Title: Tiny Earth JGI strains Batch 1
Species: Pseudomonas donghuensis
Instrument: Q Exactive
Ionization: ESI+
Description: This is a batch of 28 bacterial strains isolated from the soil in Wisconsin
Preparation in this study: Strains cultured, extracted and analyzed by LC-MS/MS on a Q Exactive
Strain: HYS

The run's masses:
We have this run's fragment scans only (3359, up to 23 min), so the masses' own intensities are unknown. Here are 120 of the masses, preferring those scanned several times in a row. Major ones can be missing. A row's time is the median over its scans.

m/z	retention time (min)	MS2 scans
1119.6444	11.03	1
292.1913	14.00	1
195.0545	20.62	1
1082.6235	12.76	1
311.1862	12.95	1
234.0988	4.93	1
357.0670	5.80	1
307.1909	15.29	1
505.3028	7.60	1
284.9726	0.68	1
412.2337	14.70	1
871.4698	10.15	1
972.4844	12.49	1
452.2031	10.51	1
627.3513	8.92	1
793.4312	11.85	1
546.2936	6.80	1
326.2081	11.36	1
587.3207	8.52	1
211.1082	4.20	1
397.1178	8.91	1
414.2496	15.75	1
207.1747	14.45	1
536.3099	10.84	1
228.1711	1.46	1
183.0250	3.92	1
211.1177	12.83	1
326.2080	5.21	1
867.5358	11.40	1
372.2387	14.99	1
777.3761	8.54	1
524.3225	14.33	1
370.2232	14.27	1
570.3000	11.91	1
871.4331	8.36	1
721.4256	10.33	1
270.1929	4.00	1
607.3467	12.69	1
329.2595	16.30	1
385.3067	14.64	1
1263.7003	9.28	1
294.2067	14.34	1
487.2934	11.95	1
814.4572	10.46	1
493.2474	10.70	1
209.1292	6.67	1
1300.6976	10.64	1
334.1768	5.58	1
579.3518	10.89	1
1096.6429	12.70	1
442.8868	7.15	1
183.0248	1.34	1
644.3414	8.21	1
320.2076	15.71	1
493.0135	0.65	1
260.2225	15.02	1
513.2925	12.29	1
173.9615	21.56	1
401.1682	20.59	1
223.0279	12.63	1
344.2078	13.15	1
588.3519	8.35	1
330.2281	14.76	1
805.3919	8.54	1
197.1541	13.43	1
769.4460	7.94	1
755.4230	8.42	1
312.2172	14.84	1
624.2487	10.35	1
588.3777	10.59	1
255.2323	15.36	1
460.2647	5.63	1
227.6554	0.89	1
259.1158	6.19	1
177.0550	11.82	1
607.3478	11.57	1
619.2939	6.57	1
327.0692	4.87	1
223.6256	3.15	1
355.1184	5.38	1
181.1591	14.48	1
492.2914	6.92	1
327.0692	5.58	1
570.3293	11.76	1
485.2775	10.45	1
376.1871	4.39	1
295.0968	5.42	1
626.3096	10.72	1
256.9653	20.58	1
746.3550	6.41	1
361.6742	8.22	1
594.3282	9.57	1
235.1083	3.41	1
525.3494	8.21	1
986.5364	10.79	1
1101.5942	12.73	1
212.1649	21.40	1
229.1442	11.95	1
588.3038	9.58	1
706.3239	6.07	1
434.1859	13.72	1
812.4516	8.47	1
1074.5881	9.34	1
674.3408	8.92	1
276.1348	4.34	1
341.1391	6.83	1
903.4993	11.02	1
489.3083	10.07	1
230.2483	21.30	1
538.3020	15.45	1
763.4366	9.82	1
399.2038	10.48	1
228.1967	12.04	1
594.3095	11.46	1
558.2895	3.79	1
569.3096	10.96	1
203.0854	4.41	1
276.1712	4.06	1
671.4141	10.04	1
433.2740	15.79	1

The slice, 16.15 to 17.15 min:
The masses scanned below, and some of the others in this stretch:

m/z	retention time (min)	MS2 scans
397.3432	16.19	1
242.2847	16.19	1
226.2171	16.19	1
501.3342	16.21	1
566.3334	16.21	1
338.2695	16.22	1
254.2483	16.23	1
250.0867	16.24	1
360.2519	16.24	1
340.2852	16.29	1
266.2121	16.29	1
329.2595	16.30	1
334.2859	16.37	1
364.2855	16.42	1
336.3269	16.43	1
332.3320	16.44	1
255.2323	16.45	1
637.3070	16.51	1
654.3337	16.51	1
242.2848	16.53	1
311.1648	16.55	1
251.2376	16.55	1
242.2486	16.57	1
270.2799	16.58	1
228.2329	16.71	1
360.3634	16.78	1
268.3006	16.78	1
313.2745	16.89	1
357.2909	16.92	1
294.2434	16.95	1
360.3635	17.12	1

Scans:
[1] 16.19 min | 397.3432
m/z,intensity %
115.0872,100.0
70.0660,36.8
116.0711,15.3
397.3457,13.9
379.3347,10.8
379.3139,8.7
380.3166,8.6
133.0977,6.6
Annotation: Likely formula C23H44N2O3 ([M+H]+, ion C23H45N2O3+). (p = 0.96). Class: Carboxylic acids and derivatives.
Assigned peaks:
- 70.0660 C4H8N+
- 115.0872 C5H11N2O+
- 116.0711 C5H10NO2+
- 133.0977 C5H13N2O2+
- 380.3166 C23H42NO3+ (NH3 lost)
- 397.3457 C23H45N2O3+ (precursor)

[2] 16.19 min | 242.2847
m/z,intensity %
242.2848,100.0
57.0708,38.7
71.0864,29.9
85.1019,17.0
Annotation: Composition C16H36N+; not identified further. (p = 1.00). Class: Organonitrogen compounds.
Assigned peaks:
- 57.0708 C4H9+
- 71.0864 C5H11+
- 85.1019 C6H13+
- 242.2848 C16H36N+ (precursor)

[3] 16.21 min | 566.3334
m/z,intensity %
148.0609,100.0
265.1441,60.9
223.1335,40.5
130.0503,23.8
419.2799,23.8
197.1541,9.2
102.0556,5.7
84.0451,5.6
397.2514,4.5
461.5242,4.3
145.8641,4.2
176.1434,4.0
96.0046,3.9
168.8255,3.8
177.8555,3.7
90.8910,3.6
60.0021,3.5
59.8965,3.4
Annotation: Formula candidates: C30H48NO9+ 0.80. If C30H48NO9+: assigned ions: 419.2799 C25H39O5+, 265.1441 C15H21O4+, 223.1335 C13H19O3+, 197.1541 C12H21O2+, 148.0609 C5H10NO4+, 130.0503 C5H8NO3+, 102.0556 C4H8NO2+, 84.0451 C4H6NO+.

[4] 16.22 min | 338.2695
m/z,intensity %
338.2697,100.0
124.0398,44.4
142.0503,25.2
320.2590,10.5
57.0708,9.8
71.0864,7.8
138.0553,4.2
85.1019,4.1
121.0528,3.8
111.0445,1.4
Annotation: Likely formula C20H35NO3 ([M+H]+, ion C20H36NO3+). (p = 0.95).
Assigned peaks:
- 57.0708 C4H9+
- 71.0864 C5H11+
- 85.1019 C6H13+
- 124.0398 C6H6NO2+
- 138.0553 C7H8NO2+
- 142.0503 C6H8NO3+
- 320.2590 C20H34NO2+ (H2O lost)
- 338.2697 C20H36NO3+ (precursor)

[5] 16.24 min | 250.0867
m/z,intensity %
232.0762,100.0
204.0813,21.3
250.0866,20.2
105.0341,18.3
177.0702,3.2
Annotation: [M+H]+ of C16H11NO2; best candidate, uncertain: 2-Cyano-3,3-diphenylacrylic acid, N#CC(C(=O)O)=C(c1ccccc1)c1ccccc1. (p = 0.67).
Assigned peaks:
- 105.0341 C7H5O+
- 204.0813 C15H10N+ (CH2O2 lost)
- 232.0762 C16H10NO+ (H2O lost)
- 250.0866 C16H12NO2+ (precursor)
Structure candidates for C16H11NO2 [M+H]+, most likely first:
- 2-Cyano-3,3-diphenylacrylic acid, N#CC(C(=O)O)=C(c1ccccc1)c1ccccc1 67%
- none of these 33%

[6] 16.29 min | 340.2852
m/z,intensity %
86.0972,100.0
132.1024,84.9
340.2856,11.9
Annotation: Likely formula C20H37NO3 ([M+H]+, ion C20H38NO3+). (p = 0.96). Class: Carboxylic acids and derivatives.
Assigned peaks:
- 86.0972 C5H12N+
- 132.1024 C6H14NO2+
- 340.2856 C20H38NO3+ (precursor)

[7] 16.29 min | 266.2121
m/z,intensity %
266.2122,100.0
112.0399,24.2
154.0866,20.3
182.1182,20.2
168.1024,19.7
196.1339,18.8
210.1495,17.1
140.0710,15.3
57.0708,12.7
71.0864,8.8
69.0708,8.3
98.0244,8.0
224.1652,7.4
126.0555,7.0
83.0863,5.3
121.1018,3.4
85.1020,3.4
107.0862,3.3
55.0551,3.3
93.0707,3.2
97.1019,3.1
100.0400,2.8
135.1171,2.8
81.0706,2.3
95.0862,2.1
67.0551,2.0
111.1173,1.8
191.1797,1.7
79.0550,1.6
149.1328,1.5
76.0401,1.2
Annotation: Composition C16H28NO2+; not identified further. (p = 0.98).
Assigned peaks:
- 55.0551 C4H7+
- 57.0708 C4H9+
- 67.0551 C5H7+
- 69.0708 C5H9+
- 71.0864 C5H11+
- 76.0401 C2H6NO2+
- 79.0550 C6H7+
- 81.0706 C6H9+
- 83.0863 C6H11+
- 85.1020 C6H13+
- 93.0707 C7H9+
- 95.0862 C7H11+
- 97.1019 C7H13+
- 98.0244 C4H4NO2+
- 100.0400 C4H6NO2+
- 107.0862 C8H11+
- 111.1173 C8H15+
- 112.0399 C5H6NO2+
- 121.1018 C9H13+
- 126.0555 C6H8NO2+
- 135.1171 C10H15+
- 140.0710 C7H10NO2+
- 149.1328 C11H17+
- 154.0866 C8H12NO2+
- 168.1024 C9H14NO2+ (C7H14 lost)
- 182.1182 C10H16NO2+ (C6H12 lost)
- 191.1797 C14H23+ (C2H5NO2 lost)
- 196.1339 C11H18NO2+ (C5H10 lost)
- 210.1495 C12H20NO2+ (C4H8 lost)
- 224.1652 C13H22NO2+ (C3H6 lost)
- 266.2122 C16H28NO2+ (precursor)

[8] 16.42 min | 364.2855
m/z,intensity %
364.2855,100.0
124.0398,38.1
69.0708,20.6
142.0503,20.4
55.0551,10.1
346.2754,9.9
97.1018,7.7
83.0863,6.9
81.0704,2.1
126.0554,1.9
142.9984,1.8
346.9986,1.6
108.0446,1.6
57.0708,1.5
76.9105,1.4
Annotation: Composition C22H38NO3+; not identified further. (p = 0.99).
Assigned peaks:
- 55.0551 C4H7+
- 69.0708 C5H9+
- 81.0704 C6H9+
- 83.0863 C6H11+
- 97.1018 C7H13+
- 108.0446 C6H6NO+
- 124.0398 C6H6NO2+
- 126.0554 C6H8NO2+
- 142.0503 C6H8NO3+
- 346.2754 C22H36NO2+ (H2O lost)
- 364.2855 C22H38NO3+ (precursor)

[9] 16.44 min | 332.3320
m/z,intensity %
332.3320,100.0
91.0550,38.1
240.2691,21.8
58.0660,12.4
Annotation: [M]+ of C23H42N: Benzyl-dimethyl-tetradecylammonium, CCCCCCCCCCCCCC[N+](C)(C)Cc1ccccc1, or an isomer much like it. (p = 0.97). Class: Benzene and substituted derivatives.
Assigned peaks:
- 58.0660 C3H8N+
- 91.0550 C7H7+
- 240.2691 C16H34N+ (C7H8 lost)
- 332.3320 C23H42N+ (precursor)

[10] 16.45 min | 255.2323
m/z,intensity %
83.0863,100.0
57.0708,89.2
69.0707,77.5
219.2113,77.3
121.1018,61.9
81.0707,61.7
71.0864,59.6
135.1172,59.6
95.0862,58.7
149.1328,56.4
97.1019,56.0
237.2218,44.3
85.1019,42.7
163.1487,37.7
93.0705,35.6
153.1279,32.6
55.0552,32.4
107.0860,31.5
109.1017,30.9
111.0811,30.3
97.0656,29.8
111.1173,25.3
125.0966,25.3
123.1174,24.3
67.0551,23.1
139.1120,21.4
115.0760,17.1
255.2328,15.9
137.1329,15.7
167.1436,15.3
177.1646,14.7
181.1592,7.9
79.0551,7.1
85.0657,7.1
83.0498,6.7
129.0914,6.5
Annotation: Composition C16H31O2+; not identified further. (p = 1.00). Class: Fatty Acyls.
Assigned peaks:
- 55.0552 C4H7+
- 57.0708 C4H9+
- 67.0551 C5H7+
- 69.0707 C5H9+
- 71.0864 C5H11+
- 79.0551 C6H7+
- 81.0707 C6H9+
- 83.0498 C5H7O+
- 83.0863 C6H11+
- 85.0657 C5H9O+
- 85.1019 C6H13+
- 93.0705 C7H9+
- 95.0862 C7H11+
- 97.0656 C6H9O+
- 97.1019 C7H13+
- 107.0860 C8H11+
- 109.1017 C8H13+
- 111.0811 C7H11O+
- 111.1173 C8H15+
- 115.0760 C6H11O2+
- 121.1018 C9H13+
- 123.1174 C9H15+
- 125.0966 C8H13O+
- 129.0914 C7H13O2+
- 135.1172 C10H15+
- 137.1329 C10H17+
- 139.1120 C9H15O+
- 153.1279 C10H17O+
- 167.1436 C11H19O+ (C5H12O lost)
- 177.1646 C13H21+
- 181.1592 C12H21O+ (C4H10O lost)
- 219.2113 C16H27+ (2 H2O lost)
- 237.2218 C16H29O+ (H2O lost)
- 255.2328 C16H31O2+ (precursor)

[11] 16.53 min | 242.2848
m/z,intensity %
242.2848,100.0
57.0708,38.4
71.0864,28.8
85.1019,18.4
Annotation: Composition C16H36N+; not identified further. (p = 1.00). Class: Organonitrogen compounds.
Assigned peaks:
- 57.0708 C4H9+
- 71.0864 C5H11+
- 85.1019 C6H13+
- 242.2848 C16H36N+ (precursor)

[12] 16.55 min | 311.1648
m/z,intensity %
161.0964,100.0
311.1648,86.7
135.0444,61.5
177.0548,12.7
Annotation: Putatively Avobenzone (C20H22O3, [M+H]+): COc1ccc(C(=O)CC(=O)c2ccc(C(C)(C)C)cc2)cc1. Belongs to Linear 1,3-diarylpropanoids.
Assigned peaks:
- 135.0444 C8H7O2+ methylenedioxybenzyl or methoxybenzoyl
- 161.0964 C11H13O+ from *C(=O)c1ccc(C(C)(C)C)cc1
- 177.0548 C10H9O3+ from *C(=O)CC(=O)c1ccc(OC)cc1
- 311.1648 C20H23O3+ (precursor)

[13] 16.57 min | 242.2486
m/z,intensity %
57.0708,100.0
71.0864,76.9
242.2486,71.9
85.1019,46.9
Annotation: Composition C15H32NO+; not identified further. (p = 1.00).
Assigned peaks:
- 57.0708 C4H9+
- 71.0864 C5H11+
- 85.1019 C6H13+
- 242.2486 C15H32NO+ (precursor)

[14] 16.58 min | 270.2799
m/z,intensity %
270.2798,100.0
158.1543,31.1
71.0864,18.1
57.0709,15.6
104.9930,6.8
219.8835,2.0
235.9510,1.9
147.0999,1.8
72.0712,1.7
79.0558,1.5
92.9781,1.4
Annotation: Likely formula C17H35NO ([M+H]+, ion C17H36NO+). (p = 0.96).
Assigned peaks:
- 57.0709 C4H9+
- 71.0864 C5H11+
- 158.1543 C9H20NO+
- 270.2798 C17H36NO+ (precursor)
Structure candidates for C17H35NO [M+H]+, most likely first:
- N,N-bis(2-ethylhexyl)formamide, CCCCC(CC)CN(C=O)CC(CC)CCCC 28%
- N,N-dioctylformamide, CCCCCCCCN(C=O)CCCCCCCC 6%
- N-octylnonanamide, CCCCCCCCNC(=O)CCCCCCCC 4%
- none of these 62%

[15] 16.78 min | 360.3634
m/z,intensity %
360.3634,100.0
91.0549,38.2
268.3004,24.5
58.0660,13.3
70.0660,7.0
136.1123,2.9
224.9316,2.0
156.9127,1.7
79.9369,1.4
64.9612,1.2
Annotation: [M]+ of C25H46N: Cetalkonium, CCCCCCCCCCCCCCCC[N+](C)(C)Cc1ccccc1, or an isomer much like it. (p = 0.95).
Assigned peaks:
- 58.0660 C3H8N+
- 70.0660 C4H8N+
- 91.0549 C7H7+
- 136.1123 C9H14N+
- 268.3004 C18H38N+ (C7H8 lost)
- 360.3634 C25H46N+ (precursor)

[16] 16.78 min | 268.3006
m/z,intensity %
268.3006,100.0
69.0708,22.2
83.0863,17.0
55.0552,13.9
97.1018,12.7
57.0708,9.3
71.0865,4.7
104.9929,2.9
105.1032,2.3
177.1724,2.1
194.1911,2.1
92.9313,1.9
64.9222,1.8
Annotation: Composition C18H38N+; not identified further. (p = 1.00). Class: Harmala alkaloids. May be an in-source fragment.
Assigned peaks:
- 55.0552 C4H7+
- 57.0708 C4H9+
- 69.0708 C5H9+
- 71.0865 C5H11+
- 83.0863 C6H11+
- 97.1018 C7H13+
- 268.3006 C18H38N+ (precursor)

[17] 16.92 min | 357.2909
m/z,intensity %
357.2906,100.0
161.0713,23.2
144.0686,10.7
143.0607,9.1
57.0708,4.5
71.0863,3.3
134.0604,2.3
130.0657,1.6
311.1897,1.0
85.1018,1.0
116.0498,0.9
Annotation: Best ion formula, uncertain: C23H37N2O+. (p = 0.65).
Assigned peaks:
- 57.0708 C4H9+
- 71.0863 C5H11+
- 85.1018 C6H13+
- 116.0498 C8H6N+
- 130.0657 C9H8N+
- 134.0604 C8H8NO+
- 143.0607 C9H7N2+
- 144.0686 C9H8N2+•
- 161.0713 C9H9N2O+
- 357.2906 C23H37N2O+ (precursor)

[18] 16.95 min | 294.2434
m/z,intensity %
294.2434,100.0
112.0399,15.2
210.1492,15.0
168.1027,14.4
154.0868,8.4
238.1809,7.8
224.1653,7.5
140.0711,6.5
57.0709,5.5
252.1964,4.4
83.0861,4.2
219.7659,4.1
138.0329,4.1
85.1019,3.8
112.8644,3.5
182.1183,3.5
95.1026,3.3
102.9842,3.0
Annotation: Composition C18H32NO2+; not identified further. (p = 1.00).
Assigned peaks:
- 57.0709 C4H9+
- 83.0861 C6H11+
- 85.1019 C6H13+
- 112.0399 C5H6NO2+
- 140.0711 C7H10NO2+
- 154.0868 C8H12NO2+
- 168.1027 C9H14NO2+
- 182.1183 C10H16NO2+
- 210.1492 C12H20NO2+ (C6H12 lost)
- 224.1653 C13H22NO2+ (C5H10 lost)
- 238.1809 C14H24NO2+ (C4H8 lost)
- 252.1964 C15H26NO2+ (C3H6 lost)
- 294.2434 C18H32NO2+ (precursor)

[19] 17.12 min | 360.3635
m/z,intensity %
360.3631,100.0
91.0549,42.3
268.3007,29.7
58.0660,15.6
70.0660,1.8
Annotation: [M]+ of C25H46N: Cetalkonium, CCCCCCCCCCCCCCCC[N+](C)(C)Cc1ccccc1, or an isomer much like it. (p = 0.97). Class: Benzene and substituted derivatives.
Assigned peaks:
- 58.0660 C3H8N+
- 70.0660 C4H8N+
- 91.0549 C7H7+
- 268.3007 C18H38N+ (C7H8 lost)
- 360.3631 C25H46N+ (precursor)

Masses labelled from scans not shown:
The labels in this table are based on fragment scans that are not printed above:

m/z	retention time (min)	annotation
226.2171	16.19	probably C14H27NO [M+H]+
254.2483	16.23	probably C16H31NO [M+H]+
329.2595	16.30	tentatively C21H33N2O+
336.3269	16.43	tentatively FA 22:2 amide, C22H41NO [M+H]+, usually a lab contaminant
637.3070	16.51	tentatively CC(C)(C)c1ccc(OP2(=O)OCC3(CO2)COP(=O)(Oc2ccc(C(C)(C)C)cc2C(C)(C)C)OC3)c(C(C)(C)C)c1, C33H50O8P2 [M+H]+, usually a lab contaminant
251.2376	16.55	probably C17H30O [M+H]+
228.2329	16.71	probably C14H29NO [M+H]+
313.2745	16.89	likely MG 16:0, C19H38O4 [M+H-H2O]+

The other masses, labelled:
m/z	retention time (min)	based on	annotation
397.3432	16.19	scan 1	probably C23H44N2O3 [M+H]+
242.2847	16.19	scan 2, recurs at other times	C16H36N+ (perhaps background, or a peak's tail)
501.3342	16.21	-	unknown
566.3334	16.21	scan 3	unknown
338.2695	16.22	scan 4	probably C20H35NO3 [M+H]+
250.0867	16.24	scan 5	tentatively 2-Cyano-3,3-diphenylacrylic acid, C16H11NO2 [M+H]+
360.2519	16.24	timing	probably [M+Na]+ of the molecule that gives 338.2695 (C20H35NO3)
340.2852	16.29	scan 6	probably C20H37NO3 [M+H]+
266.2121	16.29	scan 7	C16H28NO2+
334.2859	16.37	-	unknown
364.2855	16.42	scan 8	C22H38NO3+
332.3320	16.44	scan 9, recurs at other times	Benzyl-dimethyl-tetradecylammonium or an isomer, C23H42N [M]+, usually a lab contaminant (perhaps background, or a peak's tail)
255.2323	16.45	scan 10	C16H31O2+
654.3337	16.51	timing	probably [M+NH4]+ of the molecule that gives 637.3070 (C33H50O8P2), usually a lab contaminant
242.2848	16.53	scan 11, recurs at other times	C16H36N+ (perhaps background, or a peak's tail)
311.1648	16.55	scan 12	putatively Avobenzone, C20H22O3 [M+H]+
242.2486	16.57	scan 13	C15H32NO+
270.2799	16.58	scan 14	probably C17H35NO [M+H]+
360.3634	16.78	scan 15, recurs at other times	Cetalkonium or an isomer, C25H46N [M]+, usually a lab contaminant (perhaps background, or a peak's tail)
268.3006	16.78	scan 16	C18H38N+
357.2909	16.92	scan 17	tentatively C23H37N2O+
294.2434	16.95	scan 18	C18H32NO2+
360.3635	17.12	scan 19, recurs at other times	Cetalkonium or an isomer, C25H46N [M]+, usually a lab contaminant (perhaps background, or a peak's tail)

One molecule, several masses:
- At 16.22 min, 2 masses probably come from one molecule, C20H35NO3: 338.2695 [M+H]+ and 360.2519 [M+Na]+.
- At 16.51 min, 2 masses probably come from one molecule, tentatively CC(C)(C)c1ccc(OP2(=O)OCC3(CO2)COP(=O)(Oc2ccc(C(C)(C)C)cc2C(C)(C)C)OC3)c(C(C)(C)C)c1 (C33H50O8P2), usually a lab contaminant: 637.3070 [M+H]+ and 654.3337 [M+NH4]+.